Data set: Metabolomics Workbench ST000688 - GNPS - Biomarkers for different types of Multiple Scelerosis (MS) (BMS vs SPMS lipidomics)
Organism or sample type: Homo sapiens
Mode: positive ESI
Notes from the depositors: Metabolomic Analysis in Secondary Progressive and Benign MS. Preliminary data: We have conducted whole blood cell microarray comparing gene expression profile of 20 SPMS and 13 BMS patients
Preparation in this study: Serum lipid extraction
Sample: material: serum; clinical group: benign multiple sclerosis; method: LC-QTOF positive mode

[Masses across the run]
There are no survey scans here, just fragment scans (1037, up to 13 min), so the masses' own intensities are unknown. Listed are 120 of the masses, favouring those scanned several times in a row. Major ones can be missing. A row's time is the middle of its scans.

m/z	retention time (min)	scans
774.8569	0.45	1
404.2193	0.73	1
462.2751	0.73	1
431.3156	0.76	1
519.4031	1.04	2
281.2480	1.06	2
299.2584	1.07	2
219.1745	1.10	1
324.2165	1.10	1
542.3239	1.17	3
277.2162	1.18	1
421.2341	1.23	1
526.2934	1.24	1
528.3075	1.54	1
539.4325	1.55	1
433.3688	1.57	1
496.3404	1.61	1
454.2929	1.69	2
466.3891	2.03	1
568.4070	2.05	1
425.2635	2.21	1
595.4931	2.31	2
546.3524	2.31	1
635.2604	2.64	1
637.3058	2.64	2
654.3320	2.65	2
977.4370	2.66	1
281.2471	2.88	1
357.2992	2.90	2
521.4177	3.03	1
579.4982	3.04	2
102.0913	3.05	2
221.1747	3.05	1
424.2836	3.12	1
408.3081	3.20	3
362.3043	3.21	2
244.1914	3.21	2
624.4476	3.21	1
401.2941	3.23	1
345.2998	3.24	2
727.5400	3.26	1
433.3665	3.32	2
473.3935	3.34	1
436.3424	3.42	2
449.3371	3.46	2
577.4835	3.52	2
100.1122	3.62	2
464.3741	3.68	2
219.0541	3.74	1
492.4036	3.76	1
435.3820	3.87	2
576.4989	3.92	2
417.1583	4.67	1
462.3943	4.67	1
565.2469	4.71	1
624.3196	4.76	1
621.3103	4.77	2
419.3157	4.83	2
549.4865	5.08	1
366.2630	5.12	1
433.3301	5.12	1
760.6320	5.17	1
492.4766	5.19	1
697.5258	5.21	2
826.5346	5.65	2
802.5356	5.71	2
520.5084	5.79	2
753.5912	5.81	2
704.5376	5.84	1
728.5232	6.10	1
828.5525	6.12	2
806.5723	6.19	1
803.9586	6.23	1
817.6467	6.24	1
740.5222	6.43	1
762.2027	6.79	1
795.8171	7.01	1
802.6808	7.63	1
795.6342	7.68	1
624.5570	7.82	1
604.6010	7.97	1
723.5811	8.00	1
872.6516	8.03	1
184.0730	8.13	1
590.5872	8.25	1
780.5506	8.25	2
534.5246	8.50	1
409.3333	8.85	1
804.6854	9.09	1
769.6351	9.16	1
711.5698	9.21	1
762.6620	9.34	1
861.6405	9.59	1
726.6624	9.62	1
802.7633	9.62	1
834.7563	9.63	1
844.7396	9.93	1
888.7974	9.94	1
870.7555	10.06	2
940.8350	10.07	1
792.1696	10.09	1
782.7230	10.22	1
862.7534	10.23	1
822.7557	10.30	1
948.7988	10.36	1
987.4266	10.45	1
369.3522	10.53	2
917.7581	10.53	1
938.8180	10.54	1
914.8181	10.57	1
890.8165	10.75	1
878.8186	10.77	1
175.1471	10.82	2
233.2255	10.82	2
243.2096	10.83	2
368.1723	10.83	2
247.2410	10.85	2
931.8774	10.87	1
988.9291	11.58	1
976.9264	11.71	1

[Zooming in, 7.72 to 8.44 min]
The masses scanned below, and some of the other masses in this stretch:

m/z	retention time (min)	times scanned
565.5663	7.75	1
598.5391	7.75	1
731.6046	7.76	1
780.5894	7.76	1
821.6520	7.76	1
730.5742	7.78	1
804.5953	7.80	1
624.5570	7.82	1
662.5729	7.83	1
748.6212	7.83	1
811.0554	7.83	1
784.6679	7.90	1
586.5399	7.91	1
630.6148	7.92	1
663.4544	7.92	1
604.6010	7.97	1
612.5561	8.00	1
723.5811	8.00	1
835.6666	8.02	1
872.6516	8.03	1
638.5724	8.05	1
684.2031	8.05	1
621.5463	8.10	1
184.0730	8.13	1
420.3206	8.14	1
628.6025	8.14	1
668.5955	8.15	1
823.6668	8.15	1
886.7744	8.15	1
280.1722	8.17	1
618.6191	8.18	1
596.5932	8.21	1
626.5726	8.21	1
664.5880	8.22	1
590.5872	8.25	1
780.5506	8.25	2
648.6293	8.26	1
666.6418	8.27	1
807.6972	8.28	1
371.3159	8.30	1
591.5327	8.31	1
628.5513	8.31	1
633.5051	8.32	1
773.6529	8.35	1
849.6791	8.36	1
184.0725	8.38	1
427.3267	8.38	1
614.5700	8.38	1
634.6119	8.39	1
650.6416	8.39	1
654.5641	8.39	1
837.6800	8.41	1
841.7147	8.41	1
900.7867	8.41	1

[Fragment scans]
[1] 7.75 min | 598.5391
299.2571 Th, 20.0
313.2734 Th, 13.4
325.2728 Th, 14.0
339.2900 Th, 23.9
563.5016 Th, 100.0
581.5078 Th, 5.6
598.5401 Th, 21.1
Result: DG 33:1, C36H68O5, [M+NH4]+; diacylglycerol by its class-specific fragments.
Peak formulas, by exact mass: m/z 299.2571 C18H35O3+; m/z 313.2734 C19H37O3+; m/z 325.2728 C20H37O3+; m/z 339.2900 C21H39O3+; m/z 563.5016 C36H67O4+ loss of H2O + NH3; m/z 598.5401 C36H72NO5+ precursor

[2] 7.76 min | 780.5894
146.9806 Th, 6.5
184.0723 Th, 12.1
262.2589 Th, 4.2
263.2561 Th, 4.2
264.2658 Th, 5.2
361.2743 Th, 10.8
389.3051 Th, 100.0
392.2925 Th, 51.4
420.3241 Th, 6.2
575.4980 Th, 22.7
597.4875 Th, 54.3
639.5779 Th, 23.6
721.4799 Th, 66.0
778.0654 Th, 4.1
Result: Ion formula C45H83NO7P+; adduct and structure open. Likely class: Glycerophospholipids.
Peak formulas, by exact mass: m/z 184.0723 C5H15NO4P+; m/z 361.2743 C23H37O3+; m/z 389.3051 C25H41O3+

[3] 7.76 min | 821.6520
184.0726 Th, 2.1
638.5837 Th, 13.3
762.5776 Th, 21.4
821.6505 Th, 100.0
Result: C46H91N2NaO6P+; most likely C46H91N2O6P as [M+Na]+. No structure assigned. Likely class: Sphingolipids.
Peak formulas, by exact mass: m/z 762.5776 C43H82NNaO6P+ loss of C3H9N; m/z 821.6505 C46H91N2NaO6P+ precursor

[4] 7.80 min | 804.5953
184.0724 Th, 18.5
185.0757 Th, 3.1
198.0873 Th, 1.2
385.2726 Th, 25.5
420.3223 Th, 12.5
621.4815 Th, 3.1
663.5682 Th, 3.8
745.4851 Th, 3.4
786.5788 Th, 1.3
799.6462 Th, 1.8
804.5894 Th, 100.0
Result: Ion formula C47H83NO7P+; adduct and structure open. Likely class: Glycerophospholipids.
Peak formulas, by exact mass: m/z 184.0724 C5H15NO4P+; m/z 198.0873 C6H17NO4P+; m/z 420.3223 C22H47NO4P+; m/z 621.4815 C34H70O7P+ loss of C13H13N; m/z 786.5788 C47H81NO6P+ loss of H2O; m/z 804.5894 C47H83NO7P+ precursor

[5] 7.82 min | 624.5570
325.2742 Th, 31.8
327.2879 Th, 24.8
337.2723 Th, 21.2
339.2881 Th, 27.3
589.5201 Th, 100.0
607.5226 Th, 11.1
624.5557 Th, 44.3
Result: Fragments are those of a diacylglycerol. Mass fits DG 35:2, C38H70O5, as [M+NH4]+.
Peak formulas, by exact mass: m/z 325.2742 C20H37O3+; m/z 327.2879 C20H39O3+; m/z 337.2723 C21H37O3+; m/z 339.2881 C21H39O3+; m/z 589.5201 C38H69O4+ loss of H2O + NH3; m/z 624.5557 C38H74NO5+ precursor

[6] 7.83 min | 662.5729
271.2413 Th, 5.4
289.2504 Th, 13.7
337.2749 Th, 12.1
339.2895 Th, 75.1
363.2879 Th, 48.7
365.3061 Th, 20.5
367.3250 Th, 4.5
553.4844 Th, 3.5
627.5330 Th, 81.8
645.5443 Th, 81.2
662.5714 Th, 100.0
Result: Fragments are those of a diacylglycerol. Mass fits DG 18:1_20:3, C41H72O5, as [M+NH4]+.
Peak formulas, by exact mass: m/z 271.2413 C20H31+; m/z 289.2504 C20H33O+; m/z 337.2749 C21H37O3+; m/z 339.2895 C21H39O3+; m/z 363.2879 C23H39O3+; m/z 365.3061 C23H41O3+; m/z 553.4844 C34H65O5+ loss of C7H11N; m/z 627.5330 C41H71O4+ loss of H2O + NH3; m/z 645.5443 C41H73O5+ loss of NH3; m/z 662.5714 C41H76NO5+ precursor

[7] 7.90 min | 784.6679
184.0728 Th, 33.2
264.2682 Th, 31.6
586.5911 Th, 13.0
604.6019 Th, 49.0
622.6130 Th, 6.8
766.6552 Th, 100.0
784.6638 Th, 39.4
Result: The fragments point to hexosylceramide: HexCer 18:1;O2/22:0, C46H89NO8, [M+H]+. Double-bond positions are not determined.
Peak formulas, by exact mass: m/z 264.2682 C18H34N+; m/z 586.5911 C40H76NO+ loss of C6H14O7; m/z 604.6019 C40H78NO2+ loss of C6H12O6; m/z 622.6130 C40H80NO3+ loss of C6H10O5; m/z 766.6552 C46H88NO7+ loss of H2O; m/z 784.6638 C46H90NO8+ precursor

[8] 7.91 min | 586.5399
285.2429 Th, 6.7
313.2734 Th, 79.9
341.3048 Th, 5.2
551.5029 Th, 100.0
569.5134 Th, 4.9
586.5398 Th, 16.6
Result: Level 3: DG 16:0_16:0 | C35H68O5 | [M+NH4]+. The spectrum gives chain length, not branching or attachment site.
Peak formulas, by exact mass: m/z 285.2429 C17H33O3+; m/z 313.2734 C19H37O3+; m/z 341.3048 C21H41O3+; m/z 551.5029 C35H67O4+ loss of H2O + NH3; m/z 569.5134 C35H69O5+ loss of NH3; m/z 586.5398 C35H72NO5+ precursor

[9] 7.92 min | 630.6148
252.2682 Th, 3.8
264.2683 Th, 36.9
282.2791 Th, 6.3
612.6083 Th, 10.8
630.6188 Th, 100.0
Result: C42H80NO2+; most likely C42H81NO3 as [M+H-H2O]+. No structure assigned.
Peak formulas, by exact mass: m/z 252.2682 C17H34N+; m/z 264.2683 C18H34N+; m/z 282.2791 C18H36NO+; m/z 612.6083 C42H78NO+ loss of H2O; m/z 630.6188 C42H80NO2+ precursor

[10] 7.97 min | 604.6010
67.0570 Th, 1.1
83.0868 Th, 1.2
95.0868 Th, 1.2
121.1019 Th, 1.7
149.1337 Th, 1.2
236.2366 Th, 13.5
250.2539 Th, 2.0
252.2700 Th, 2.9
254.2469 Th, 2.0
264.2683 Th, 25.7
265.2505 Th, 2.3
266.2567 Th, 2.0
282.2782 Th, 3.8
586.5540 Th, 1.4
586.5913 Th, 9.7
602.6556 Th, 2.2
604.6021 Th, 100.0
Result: Lipid: Cer 40:1;O2 (C40H79NO3, [M+H-H2O]+). Sum composition; the individual chains are not resolved.
Peak formulas, by exact mass: m/z 121.1019 C9H13+; m/z 236.2366 C16H30N+; m/z 250.2539 C17H32N+; m/z 252.2700 C17H34N+; m/z 254.2469 C16H32NO+; m/z 264.2683 C18H34N+; m/z 265.2505 C18H33O+; m/z 282.2782 C18H36NO+; m/z 586.5913 C40H76NO+ loss of H2O; m/z 604.6021 C40H78NO2+ precursor

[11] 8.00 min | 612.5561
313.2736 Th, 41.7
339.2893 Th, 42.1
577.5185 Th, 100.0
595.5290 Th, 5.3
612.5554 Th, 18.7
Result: [M+NH4]+ of DG 16:0_18:1, C37H70O5 (rule-based lipid annotation).
Peak formulas, by exact mass: m/z 313.2736 C19H37O3+; m/z 339.2893 C21H39O3+; m/z 577.5185 C37H69O4+ loss of H2O + NH3; m/z 595.5290 C37H71O5+ loss of NH3; m/z 612.5554 C37H74NO5+ precursor

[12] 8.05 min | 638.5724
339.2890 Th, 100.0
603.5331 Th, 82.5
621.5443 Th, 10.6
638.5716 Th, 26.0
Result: DG 18:1_18:1, C39H72O5, [M+NH4]+; diacylglycerol by its class-specific fragments.
Peak formulas, by exact mass: m/z 339.2890 C21H39O3+; m/z 603.5331 C39H71O4+ loss of H2O + NH3; m/z 621.5443 C39H73O5+ loss of NH3; m/z 638.5716 C39H76NO5+ precursor

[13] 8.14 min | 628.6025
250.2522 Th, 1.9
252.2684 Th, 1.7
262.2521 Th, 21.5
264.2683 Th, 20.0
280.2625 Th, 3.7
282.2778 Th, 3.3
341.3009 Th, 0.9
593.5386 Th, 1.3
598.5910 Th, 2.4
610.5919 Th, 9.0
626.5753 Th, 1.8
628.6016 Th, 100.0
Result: [M+H-H2O]+ of Cer 42:3;O2, C42H79NO3 (rule-based lipid annotation). Sum composition; the individual chains are not resolved.
Peak formulas, by exact mass: m/z 250.2522 C17H32N+; m/z 252.2684 C17H34N+; m/z 262.2521 C18H32N+; m/z 264.2683 C18H34N+; m/z 280.2625 C18H34NO+; m/z 282.2778 C18H36NO+; m/z 598.5910 C41H76NO+ loss of CH2O; m/z 610.5919 C42H76NO+ loss of H2O; m/z 628.6016 C42H78NO2+ precursor

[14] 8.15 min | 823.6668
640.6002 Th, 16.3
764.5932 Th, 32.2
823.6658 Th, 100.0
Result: [M+Na]+ of SM 41:1;O2, C46H93N2O6P.
Peak formulas, by exact mass: m/z 764.5932 C43H84NNaO6P+ loss of C3H9N; m/z 823.6658 C46H93N2NaO6P+ precursor

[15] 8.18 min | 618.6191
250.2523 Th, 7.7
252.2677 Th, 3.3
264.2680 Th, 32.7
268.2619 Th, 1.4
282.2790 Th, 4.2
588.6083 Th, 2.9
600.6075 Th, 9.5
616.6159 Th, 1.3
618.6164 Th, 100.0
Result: Ion formula C41H80NO2+; adduct and structure open.
Peak formulas, by exact mass: m/z 250.2523 C17H32N+; m/z 252.2677 C17H34N+; m/z 264.2680 C18H34N+; m/z 268.2619 C17H34NO+; m/z 282.2790 C18H36NO+; m/z 588.6083 C40H78NO+ loss of CH2O; m/z 600.6075 C41H78NO+ loss of H2O; m/z 618.6164 C41H80NO2+ precursor

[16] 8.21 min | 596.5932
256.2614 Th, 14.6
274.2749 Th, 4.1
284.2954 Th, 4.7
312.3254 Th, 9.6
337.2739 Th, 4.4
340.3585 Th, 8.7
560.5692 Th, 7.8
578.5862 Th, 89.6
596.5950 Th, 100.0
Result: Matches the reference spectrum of Cer 38:0;O2: C38H77NO3, ion [M+H]+. Sum composition; the individual chains are not resolved. (ceramide).
Peak formulas, by exact mass: m/z 256.2614 C16H34NO+; m/z 274.2749 C16H36NO2+; m/z 284.2954 C18H38NO+; m/z 312.3254 C20H42NO+; m/z 340.3585 C22H46NO+; m/z 578.5862 C38H76NO2+ loss of H2O; m/z 596.5950 C38H78NO3+ precursor

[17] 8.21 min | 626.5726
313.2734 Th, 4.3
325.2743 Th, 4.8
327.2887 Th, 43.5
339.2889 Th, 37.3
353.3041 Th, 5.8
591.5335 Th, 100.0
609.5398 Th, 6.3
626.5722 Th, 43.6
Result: Fragments are those of a diacylglycerol. Mass fits DG 17:0_18:1, C38H72O5, as [M+NH4]+. Chain lengths come from the fragments; sn-positions and double-bond positions are open.
Peak formulas, by exact mass: m/z 313.2734 C19H37O3+; m/z 325.2743 C20H37O3+; m/z 327.2887 C20H39O3+; m/z 339.2889 C21H39O3+; m/z 353.3041 C22H41O3+; m/z 591.5335 C38H71O4+ loss of H2O + NH3; m/z 626.5722 C38H76NO5+ precursor

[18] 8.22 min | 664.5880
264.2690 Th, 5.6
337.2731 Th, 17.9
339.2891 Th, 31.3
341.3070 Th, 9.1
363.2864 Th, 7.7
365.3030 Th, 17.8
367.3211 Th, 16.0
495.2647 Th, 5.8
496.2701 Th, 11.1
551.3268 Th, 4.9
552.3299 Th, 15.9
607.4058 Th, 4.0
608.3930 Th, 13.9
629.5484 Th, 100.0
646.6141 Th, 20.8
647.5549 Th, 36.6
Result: Level 3: DG 38:3 | C41H74O5 | [M+NH4]+.
Peak formulas, by exact mass: m/z 264.2690 C18H34N+; m/z 337.2731 C21H37O3+; m/z 339.2891 C21H39O3+; m/z 363.2864 C23H39O3+; m/z 365.3030 C23H41O3+; m/z 367.3211 C23H43O3+; m/z 629.5484 C41H73O4+ loss of H2O + NH3

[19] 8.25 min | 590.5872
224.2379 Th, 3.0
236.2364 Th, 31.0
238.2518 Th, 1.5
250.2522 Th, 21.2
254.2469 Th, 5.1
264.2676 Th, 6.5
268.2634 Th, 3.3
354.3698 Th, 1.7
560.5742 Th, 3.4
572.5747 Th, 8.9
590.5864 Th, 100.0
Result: Ion formula C39H76NO2+; adduct and structure open. Likely class: Sphingolipids.
Peak formulas, by exact mass: m/z 224.2379 C15H30N+; m/z 236.2364 C16H30N+; m/z 238.2518 C16H32N+; m/z 250.2522 C17H32N+; m/z 254.2469 C16H32NO+; m/z 264.2676 C18H34N+; m/z 268.2634 C17H34NO+; m/z 560.5742 C38H74NO+ loss of CH2O; m/z 572.5747 C39H74NO+ loss of H2O; m/z 590.5864 C39H76NO2+ precursor

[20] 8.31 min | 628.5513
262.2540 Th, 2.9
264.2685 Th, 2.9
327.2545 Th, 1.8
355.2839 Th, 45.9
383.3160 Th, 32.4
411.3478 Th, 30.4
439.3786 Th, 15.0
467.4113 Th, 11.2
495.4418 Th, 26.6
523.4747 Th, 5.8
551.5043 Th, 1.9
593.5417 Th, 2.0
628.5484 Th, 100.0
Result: Lipid: TG 34:0 (C37H70O6, [M+NH4]+).
Peak formulas, by exact mass: m/z 262.2540 C18H32N+; m/z 264.2685 C18H34N+; m/z 327.2545 C19H35O4+; m/z 355.2839 C21H39O4+; m/z 383.3160 C23H43O4+; m/z 411.3478 C25H47O4+; m/z 439.3786 C27H51O4+ loss of C10H23NO2; m/z 467.4113 C29H55O4+ loss of C8H19NO2; m/z 495.4418 C31H59O4+ loss of C6H15NO2; m/z 551.5043 C35H67O4+ loss of C2H7NO2; m/z 628.5484 C37H74NO6+ precursor

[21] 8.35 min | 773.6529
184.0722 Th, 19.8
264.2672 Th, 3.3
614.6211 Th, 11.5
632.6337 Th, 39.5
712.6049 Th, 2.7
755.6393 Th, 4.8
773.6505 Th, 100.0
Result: Ion formula C44H90N2O6P+; adduct and structure open.
Peak formulas, by exact mass: m/z 184.0722 C5H15NO4P+; m/z 264.2672 C18H34N+; m/z 614.6211 C42H80NO+; m/z 632.6337 C42H82NO2+ loss of C2H8NO4P; m/z 755.6393 C44H88N2O5P+ loss of H2O; m/z 773.6505 C44H90N2O6P+ precursor

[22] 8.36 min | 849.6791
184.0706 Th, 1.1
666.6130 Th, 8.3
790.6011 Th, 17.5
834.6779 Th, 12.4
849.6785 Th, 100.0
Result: Ion formula probably C48H95N2NaO6P+. This scan alone may not settle the call.

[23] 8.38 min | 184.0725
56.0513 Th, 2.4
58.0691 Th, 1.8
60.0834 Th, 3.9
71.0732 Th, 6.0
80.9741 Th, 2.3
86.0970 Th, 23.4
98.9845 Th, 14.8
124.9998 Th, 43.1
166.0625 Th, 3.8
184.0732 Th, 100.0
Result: Ion formula C5H15NO4P+; adduct and structure open.
Peak formulas, by exact mass: m/z 80.9741 H2O3P+ loss of C5H13NO; m/z 86.0970 C5H12N+ loss of H3PO4; m/z 98.9845 H4O4P+ loss of C5H11N; m/z 124.9998 C2H6O4P+ loss of C3H9N; m/z 166.0625 C5H13NO3P+ loss of H2O; m/z 184.0732 C5H15NO4P+ precursor

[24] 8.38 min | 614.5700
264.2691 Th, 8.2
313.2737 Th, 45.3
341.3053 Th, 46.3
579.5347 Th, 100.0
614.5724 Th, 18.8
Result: Level 3: DG 16:0_18:0 | C37H72O5 | [M+NH4]+. The spectrum gives chain length, not branching or attachment site.
Peak formulas, by exact mass: m/z 264.2691 C18H34N+; m/z 313.2737 C19H37O3+; m/z 341.3053 C21H41O3+; m/z 579.5347 C37H71O4+ loss of H2O + NH3; m/z 614.5724 C37H76NO5+ precursor

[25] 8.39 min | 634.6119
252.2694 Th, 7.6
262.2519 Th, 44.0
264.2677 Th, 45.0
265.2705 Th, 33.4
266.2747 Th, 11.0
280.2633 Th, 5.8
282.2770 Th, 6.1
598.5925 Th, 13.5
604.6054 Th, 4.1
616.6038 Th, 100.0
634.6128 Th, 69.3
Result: [M+H]+ of Cer 41:2;O2, C41H79NO3 (rule-based lipid annotation). Sum composition; the individual chains are not resolved.
Peak formulas, by exact mass: m/z 252.2694 C17H34N+; m/z 262.2519 C18H32N+; m/z 264.2677 C18H34N+; m/z 280.2633 C18H34NO+; m/z 282.2770 C18H36NO+; m/z 598.5925 C41H76NO+ loss of 2 H2O; m/z 604.6054 C40H78NO2+ loss of CH2O; m/z 616.6038 C41H78NO2+ loss of H2O; m/z 634.6128 C41H80NO3+ precursor

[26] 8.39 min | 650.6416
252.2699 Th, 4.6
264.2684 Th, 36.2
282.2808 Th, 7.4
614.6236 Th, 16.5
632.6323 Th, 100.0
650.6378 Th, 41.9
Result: Lipid: Cer 18:1;O2/24:0 (C42H83NO3, [M+H]+). Double-bond positions are not determined.
Peak formulas, by exact mass: m/z 252.2699 C17H34N+; m/z 264.2684 C18H34N+; m/z 282.2808 C18H36NO+; m/z 614.6236 C42H80NO+ loss of 2 H2O; m/z 632.6323 C42H82NO2+ loss of H2O; m/z 650.6378 C42H84NO3+ precursor

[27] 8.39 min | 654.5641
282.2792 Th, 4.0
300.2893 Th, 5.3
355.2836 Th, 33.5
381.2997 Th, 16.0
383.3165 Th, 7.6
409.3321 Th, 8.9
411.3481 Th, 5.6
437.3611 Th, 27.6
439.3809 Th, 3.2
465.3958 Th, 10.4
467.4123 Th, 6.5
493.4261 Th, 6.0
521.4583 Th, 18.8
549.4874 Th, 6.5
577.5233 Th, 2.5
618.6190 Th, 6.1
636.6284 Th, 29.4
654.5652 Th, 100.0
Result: Ion formula C39H76NO6+; adduct and structure open.
Peak formulas, by exact mass: m/z 282.2792 C18H36NO+; m/z 300.2893 C18H38NO2+; m/z 355.2836 C21H39O4+; m/z 381.2997 C23H41O4+; m/z 383.3165 C23H43O4+; m/z 409.3321 C25H45O4+; m/z 411.3481 C25H47O4+; m/z 437.3611 C27H49O4+; m/z 439.3809 C27H51O4+; m/z 465.3958 C29H53O4+ loss of C10H23NO2; m/z 467.4123 C29H55O4+ loss of C10H21NO2; m/z 493.4261 C31H57O4+ loss of C8H19NO2; m/z 549.4874 C35H65O4+ loss of C4H11NO2; m/z 654.5652 C39H76NO6+ precursor

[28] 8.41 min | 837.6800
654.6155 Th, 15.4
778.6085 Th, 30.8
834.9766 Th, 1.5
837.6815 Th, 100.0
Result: [M+Na]+ of SM 42:1;O2, C47H95N2O6P.
Peak formulas, by exact mass: m/z 778.6085 C44H86NNaO6P+ loss of C3H9N; m/z 837.6815 C47H95N2NaO6P+ precursor

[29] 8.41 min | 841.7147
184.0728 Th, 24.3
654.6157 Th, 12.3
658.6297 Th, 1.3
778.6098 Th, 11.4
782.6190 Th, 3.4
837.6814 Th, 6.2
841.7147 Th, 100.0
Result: [M+H]+ of SM 44:2;O2, C49H97N2O6P (rule-based lipid annotation).
Peak formulas, by exact mass: m/z 184.0728 C5H15NO4P+; m/z 841.7147 C49H98N2O6P+ precursor

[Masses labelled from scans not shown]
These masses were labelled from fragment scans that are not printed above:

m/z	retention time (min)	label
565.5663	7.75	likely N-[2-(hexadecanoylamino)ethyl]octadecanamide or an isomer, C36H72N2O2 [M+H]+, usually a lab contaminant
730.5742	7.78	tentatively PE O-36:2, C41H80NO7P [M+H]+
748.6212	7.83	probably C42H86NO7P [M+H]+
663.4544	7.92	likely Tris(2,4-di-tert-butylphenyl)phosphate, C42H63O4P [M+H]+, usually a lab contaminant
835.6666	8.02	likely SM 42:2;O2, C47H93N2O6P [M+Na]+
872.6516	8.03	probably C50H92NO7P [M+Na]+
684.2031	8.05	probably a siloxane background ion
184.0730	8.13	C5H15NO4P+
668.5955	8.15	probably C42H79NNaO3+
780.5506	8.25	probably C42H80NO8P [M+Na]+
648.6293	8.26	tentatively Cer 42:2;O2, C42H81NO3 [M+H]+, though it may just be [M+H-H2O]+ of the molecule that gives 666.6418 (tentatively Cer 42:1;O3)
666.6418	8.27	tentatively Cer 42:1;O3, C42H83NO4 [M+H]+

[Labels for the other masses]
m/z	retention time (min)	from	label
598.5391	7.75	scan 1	DG 33:1, C36H68O5 [M+NH4]+
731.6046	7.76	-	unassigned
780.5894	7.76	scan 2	C45H83NO7P+
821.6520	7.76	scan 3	probably C46H91N2O6P [M+Na]+
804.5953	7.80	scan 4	C47H83NO7P+
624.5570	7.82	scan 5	DG 35:2, C38H70O5 [M+NH4]+
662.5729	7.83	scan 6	DG 18:1_20:3, C41H72O5 [M+NH4]+
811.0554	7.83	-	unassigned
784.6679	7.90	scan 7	HexCer 18:1;O2/22:0, C46H89NO8 [M+H]+
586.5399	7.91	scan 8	DG 16:0_16:0, C35H68O5 [M+NH4]+
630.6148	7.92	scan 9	probably C42H81NO3 [M+H-H2O]+
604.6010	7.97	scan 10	Cer 40:1;O2, C40H79NO3 [M+H-H2O]+
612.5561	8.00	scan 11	DG 16:0_18:1, C37H70O5 [M+NH4]+
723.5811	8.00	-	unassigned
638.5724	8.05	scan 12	DG 18:1_18:1, C39H72O5 [M+NH4]+
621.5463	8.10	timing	probably [M+H]+ of the molecule that gives 638.5724 (DG 18:1_18:1)
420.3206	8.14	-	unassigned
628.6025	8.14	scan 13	Cer 42:3;O2, C42H79NO3 [M+H-H2O]+
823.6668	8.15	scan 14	SM 41:1;O2, C46H93N2O6P [M+Na]+
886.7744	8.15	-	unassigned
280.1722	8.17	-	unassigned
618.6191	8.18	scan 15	C41H80NO2+
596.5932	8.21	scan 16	putatively Cer 38:0;O2, C38H77NO3 [M+H]+
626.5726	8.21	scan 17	DG 17:0_18:1, C38H72O5 [M+NH4]+
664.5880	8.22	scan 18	DG 38:3, C41H74O5 [M+NH4]+
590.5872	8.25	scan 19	C39H76NO2+
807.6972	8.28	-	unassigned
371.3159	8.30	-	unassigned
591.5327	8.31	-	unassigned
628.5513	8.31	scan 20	TG 34:0, C37H70O6 [M+NH4]+
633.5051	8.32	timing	probably [M+Na]+ of the molecule that gives 628.5513 (TG 34:0)
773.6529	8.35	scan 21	C44H90N2O6P+
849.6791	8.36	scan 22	tentatively C48H95N2NaO6P+
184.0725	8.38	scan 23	C5H15NO4P+
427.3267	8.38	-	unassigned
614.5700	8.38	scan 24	DG 16:0_18:0, C37H72O5 [M+NH4]+
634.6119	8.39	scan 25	Cer 41:2;O2, C41H79NO3 [M+H]+
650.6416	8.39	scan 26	Cer 18:1;O2/24:0, C42H83NO3 [M+H]+
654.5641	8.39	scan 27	C39H76NO6+
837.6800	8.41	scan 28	SM 42:1;O2, C47H95N2O6P [M+Na]+
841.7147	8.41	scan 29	SM 44:2;O2, C49H97N2O6P [M+H]+
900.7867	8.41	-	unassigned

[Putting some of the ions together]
- At 8.05 min, 2 masses probably come from one molecule, DG 18:1_18:1 (C39H72O5): 638.5724 [M+NH4]+ and 621.5463 [M+H]+.
- At 8.31 min, 2 masses probably come from one molecule, TG 34:0 (C37H70O6): 628.5513 [M+NH4]+ and 633.5051 [M+Na]+.